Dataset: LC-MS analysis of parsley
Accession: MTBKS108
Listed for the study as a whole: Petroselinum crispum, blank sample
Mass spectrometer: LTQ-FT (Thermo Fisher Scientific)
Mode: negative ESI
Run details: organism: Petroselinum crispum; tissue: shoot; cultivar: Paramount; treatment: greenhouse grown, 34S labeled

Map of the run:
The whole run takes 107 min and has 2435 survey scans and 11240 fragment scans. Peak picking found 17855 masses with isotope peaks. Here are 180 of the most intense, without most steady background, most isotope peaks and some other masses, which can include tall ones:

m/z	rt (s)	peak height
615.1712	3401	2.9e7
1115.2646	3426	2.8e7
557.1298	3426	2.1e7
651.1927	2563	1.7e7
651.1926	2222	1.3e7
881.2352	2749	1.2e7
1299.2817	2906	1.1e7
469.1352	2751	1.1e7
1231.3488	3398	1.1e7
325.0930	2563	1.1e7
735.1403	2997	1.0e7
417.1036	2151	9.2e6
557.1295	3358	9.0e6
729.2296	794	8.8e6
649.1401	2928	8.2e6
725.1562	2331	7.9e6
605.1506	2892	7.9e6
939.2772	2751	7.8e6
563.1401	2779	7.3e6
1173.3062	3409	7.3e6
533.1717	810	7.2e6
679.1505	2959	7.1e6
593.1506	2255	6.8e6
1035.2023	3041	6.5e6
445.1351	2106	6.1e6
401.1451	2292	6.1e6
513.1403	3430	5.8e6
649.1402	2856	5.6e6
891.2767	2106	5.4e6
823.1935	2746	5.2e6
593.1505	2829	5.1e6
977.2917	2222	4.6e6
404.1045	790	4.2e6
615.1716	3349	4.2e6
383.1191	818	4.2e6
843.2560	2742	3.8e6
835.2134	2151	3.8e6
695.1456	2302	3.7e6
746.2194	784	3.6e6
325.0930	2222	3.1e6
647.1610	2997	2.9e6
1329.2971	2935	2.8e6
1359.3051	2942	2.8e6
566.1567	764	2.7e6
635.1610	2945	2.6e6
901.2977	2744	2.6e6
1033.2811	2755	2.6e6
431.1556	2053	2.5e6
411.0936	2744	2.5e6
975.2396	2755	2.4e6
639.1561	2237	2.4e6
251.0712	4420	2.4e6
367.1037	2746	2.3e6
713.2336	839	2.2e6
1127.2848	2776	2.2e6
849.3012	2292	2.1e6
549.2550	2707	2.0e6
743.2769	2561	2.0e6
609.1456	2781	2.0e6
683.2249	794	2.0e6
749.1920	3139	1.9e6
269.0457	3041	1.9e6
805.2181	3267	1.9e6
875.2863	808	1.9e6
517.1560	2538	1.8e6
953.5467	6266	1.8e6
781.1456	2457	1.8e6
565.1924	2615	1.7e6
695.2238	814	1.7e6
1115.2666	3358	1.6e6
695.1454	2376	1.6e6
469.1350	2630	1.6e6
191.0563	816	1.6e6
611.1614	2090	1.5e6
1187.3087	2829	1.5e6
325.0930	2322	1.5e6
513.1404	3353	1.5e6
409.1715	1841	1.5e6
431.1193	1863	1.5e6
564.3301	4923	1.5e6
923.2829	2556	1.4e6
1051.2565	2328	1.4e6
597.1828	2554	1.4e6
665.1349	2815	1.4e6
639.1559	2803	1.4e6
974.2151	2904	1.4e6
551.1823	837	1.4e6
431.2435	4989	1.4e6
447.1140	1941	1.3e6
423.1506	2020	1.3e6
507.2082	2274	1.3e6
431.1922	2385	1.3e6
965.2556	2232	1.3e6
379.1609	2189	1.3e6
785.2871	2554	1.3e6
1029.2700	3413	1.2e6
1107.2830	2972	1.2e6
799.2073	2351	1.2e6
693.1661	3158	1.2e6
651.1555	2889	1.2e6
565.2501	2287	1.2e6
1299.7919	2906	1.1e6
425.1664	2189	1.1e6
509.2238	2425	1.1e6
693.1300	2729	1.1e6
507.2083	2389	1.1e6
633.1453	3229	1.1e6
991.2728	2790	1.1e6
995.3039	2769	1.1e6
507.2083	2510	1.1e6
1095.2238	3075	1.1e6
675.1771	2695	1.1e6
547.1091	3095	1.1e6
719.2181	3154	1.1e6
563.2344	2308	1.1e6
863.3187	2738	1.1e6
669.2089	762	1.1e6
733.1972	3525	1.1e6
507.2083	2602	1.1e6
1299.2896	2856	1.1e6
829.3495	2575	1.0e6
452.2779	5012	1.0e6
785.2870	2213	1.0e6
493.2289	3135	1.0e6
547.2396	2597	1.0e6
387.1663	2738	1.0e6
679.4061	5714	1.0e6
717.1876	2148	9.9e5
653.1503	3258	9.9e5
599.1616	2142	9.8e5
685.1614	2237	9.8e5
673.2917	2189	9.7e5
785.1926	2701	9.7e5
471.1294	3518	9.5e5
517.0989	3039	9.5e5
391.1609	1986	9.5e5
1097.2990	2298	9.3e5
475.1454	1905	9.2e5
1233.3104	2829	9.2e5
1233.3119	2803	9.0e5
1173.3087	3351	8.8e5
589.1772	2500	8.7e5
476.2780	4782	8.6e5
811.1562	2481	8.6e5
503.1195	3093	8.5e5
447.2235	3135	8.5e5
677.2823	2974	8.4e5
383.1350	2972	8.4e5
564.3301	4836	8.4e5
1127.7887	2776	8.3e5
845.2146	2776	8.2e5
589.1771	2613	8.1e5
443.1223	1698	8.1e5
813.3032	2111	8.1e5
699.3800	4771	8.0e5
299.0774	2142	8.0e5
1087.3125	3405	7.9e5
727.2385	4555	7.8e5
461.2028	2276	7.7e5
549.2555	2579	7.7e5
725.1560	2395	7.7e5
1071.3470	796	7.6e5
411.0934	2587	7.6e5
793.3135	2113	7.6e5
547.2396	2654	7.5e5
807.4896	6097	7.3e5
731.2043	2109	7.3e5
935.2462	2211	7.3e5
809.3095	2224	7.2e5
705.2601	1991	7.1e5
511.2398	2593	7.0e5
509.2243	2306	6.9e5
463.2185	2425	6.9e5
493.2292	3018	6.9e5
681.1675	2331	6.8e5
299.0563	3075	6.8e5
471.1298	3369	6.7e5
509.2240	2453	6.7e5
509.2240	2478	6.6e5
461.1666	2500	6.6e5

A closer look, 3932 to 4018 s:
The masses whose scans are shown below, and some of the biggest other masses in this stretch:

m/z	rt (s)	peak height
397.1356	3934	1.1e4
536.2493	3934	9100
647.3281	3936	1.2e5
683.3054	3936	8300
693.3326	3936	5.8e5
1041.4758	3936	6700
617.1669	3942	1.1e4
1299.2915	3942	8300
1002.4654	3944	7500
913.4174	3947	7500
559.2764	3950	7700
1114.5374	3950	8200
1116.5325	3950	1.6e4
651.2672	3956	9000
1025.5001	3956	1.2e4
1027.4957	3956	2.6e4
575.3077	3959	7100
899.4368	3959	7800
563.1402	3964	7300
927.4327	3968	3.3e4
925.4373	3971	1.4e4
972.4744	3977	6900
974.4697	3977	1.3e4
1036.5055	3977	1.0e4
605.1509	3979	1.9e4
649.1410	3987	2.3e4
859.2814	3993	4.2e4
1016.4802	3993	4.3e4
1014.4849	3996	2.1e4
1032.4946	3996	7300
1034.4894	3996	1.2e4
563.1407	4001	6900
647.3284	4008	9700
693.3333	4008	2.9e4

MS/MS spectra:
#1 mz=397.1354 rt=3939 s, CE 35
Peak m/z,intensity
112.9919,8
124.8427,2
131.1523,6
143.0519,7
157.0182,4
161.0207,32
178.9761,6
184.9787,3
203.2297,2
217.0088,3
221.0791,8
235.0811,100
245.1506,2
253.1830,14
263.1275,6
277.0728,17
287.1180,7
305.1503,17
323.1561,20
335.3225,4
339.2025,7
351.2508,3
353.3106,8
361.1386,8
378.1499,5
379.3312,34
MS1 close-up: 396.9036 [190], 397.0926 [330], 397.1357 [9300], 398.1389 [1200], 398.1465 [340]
Best ion formula, uncertain: C15H25O12-. Much of the strong signal is not assigned to this ion.

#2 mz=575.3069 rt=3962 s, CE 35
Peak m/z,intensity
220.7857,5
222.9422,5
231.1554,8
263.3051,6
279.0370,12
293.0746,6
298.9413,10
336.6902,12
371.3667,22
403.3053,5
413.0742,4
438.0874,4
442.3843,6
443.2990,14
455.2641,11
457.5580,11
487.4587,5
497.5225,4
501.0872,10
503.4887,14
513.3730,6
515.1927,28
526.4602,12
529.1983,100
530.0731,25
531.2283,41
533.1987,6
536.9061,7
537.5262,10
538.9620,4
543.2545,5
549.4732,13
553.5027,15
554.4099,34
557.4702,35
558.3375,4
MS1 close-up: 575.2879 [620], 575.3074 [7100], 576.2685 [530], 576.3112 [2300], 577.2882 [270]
Best ion formula, uncertain: C28H47O12-. Much of the strong signal is not assigned to this ion.

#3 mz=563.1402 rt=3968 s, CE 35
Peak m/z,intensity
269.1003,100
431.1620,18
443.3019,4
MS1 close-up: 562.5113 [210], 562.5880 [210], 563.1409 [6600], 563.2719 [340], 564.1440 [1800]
Composition C26H27O14-; not identified further. This scan alone may not settle the call. Much of the strong signal is not assigned to this ion.

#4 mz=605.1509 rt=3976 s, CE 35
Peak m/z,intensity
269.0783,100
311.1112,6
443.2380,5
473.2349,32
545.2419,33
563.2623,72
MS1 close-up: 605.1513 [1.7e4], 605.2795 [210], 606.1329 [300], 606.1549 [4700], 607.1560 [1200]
Best ion formula, uncertain: C28H29O15-. This scan alone may not settle the call. Much of the strong signal is not assigned to this ion.

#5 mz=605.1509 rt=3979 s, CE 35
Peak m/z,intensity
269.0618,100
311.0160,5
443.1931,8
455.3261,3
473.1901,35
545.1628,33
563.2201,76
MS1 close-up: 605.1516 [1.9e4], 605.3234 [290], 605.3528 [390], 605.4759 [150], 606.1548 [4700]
Best ion formula, uncertain: C28H29O15-.

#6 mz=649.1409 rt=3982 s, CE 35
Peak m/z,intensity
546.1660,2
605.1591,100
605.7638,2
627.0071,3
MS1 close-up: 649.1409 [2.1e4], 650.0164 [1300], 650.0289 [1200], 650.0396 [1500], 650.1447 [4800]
Ranked ion formulas (unconfirmed): C21H35N2O17P2- 0.35.

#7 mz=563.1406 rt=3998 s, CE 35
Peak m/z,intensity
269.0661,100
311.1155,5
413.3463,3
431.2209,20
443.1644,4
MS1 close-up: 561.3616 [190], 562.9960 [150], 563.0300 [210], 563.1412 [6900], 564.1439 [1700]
C26H27O14-; most likely C26H28O14 as [M-H]-. No structure assigned. This scan alone may not settle the call. Confidence 0.74.
Assigned peaks: 269.0661 C12H13O7-

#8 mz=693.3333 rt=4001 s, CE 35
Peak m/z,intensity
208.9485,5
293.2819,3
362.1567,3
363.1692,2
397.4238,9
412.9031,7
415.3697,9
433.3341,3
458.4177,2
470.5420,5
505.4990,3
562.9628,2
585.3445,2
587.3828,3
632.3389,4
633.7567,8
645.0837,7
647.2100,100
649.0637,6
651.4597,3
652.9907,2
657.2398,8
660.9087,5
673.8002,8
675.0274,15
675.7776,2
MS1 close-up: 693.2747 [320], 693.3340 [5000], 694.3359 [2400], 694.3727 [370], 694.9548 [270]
Best ion formula, uncertain: C32H53O16-. This scan alone may not settle the call. Much of the strong signal is not assigned to this ion.

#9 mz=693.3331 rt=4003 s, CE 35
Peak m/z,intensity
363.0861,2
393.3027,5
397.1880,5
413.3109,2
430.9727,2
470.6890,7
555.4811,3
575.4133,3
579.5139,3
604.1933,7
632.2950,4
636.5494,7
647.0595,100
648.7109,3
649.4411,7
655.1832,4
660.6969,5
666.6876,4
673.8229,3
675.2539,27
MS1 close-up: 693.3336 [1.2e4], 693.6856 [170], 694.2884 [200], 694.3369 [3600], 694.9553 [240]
Best ion formula, uncertain: C32H53O16-. This scan alone may not settle the call. Much of the strong signal is not assigned to this ion.

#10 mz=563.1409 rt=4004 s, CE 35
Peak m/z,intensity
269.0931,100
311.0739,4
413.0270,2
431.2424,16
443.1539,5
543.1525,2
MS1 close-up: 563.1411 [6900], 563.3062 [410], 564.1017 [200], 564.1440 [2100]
Best ion formula, uncertain: C26H27O14-. This scan alone may not settle the call. Much of the strong signal is not assigned to this ion.

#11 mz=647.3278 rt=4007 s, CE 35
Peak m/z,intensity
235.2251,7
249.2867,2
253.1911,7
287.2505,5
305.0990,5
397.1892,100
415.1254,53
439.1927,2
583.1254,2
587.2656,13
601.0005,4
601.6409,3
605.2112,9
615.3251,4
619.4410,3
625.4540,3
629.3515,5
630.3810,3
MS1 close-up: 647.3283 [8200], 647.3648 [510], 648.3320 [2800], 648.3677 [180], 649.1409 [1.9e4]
Best ion formula, uncertain: C31H51O14-. Another ion of the same compound would help confirm this.

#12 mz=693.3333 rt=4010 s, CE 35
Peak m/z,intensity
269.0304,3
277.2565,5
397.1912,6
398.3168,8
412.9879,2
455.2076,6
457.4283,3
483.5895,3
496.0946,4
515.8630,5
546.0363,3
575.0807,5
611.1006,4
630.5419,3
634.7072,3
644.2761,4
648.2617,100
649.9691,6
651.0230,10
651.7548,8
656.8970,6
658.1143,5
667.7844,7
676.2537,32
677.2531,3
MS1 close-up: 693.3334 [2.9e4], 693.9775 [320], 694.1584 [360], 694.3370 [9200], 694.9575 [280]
Best ion formula, uncertain: C32H53O16-. This scan alone may not settle the call.

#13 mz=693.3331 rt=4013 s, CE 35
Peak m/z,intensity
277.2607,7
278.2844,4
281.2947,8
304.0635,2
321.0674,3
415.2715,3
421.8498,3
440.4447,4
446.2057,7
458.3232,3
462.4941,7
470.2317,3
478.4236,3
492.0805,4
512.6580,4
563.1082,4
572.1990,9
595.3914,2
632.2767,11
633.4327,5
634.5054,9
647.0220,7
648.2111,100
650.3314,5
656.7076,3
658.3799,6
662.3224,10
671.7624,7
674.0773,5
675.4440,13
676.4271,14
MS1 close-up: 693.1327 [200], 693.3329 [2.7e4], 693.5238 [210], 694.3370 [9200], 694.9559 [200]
Best ion formula, uncertain: C32H53O16-. This scan alone may not settle the call. Much of the strong signal is not assigned to this ion.

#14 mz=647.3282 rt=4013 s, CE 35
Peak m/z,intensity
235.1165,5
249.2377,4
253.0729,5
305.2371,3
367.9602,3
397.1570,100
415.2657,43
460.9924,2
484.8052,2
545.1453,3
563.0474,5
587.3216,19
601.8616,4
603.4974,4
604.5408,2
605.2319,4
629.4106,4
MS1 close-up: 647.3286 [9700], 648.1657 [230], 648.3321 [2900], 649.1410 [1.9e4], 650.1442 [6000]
Best ion formula, uncertain: C31H51O14-. Another ion of the same compound would help confirm this.

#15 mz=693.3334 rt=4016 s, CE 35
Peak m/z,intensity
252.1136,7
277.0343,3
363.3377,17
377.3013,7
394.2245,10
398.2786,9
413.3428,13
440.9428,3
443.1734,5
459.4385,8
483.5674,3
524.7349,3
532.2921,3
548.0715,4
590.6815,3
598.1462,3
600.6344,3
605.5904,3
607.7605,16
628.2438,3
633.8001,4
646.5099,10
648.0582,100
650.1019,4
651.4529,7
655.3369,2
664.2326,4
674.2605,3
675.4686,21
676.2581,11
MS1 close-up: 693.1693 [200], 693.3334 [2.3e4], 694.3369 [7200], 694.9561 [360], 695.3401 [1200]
Best ion formula, uncertain: C32H53O16-. This scan alone may not settle the call. Much of the strong signal is not assigned to this ion.

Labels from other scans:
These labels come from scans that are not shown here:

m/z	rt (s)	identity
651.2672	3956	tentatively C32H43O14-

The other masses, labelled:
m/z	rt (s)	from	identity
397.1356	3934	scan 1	tentatively C15H25O12- (the spectrum may be mixed)
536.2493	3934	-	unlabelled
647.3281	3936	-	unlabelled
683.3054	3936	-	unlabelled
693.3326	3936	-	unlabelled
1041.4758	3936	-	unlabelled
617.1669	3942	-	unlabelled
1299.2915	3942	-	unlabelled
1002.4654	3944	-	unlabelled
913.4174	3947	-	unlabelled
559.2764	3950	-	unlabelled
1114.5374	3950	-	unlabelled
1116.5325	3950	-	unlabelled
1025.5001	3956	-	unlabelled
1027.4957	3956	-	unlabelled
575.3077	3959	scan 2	tentatively C28H47O12- (the spectrum may be mixed)
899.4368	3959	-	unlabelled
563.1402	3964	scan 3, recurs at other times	probably C26H27O14- (the spectrum may be mixed) (perhaps background, or a peak's tail)
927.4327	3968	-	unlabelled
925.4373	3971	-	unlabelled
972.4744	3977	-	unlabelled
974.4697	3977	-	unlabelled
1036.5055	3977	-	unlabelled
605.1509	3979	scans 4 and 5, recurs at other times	tentatively C28H29O15- (the spectrum may be mixed) (perhaps background, or a peak's tail)
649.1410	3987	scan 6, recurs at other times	unlabelled (perhaps background, or a peak's tail)
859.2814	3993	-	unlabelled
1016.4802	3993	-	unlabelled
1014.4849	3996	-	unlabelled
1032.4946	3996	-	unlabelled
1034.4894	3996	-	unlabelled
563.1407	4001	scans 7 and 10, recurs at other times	probably C26H28O14 [M-H]- (perhaps background, or a peak's tail)
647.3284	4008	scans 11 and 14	tentatively C31H51O14-
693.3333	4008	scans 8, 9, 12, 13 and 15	tentatively C32H53O16- (the spectrum may be mixed)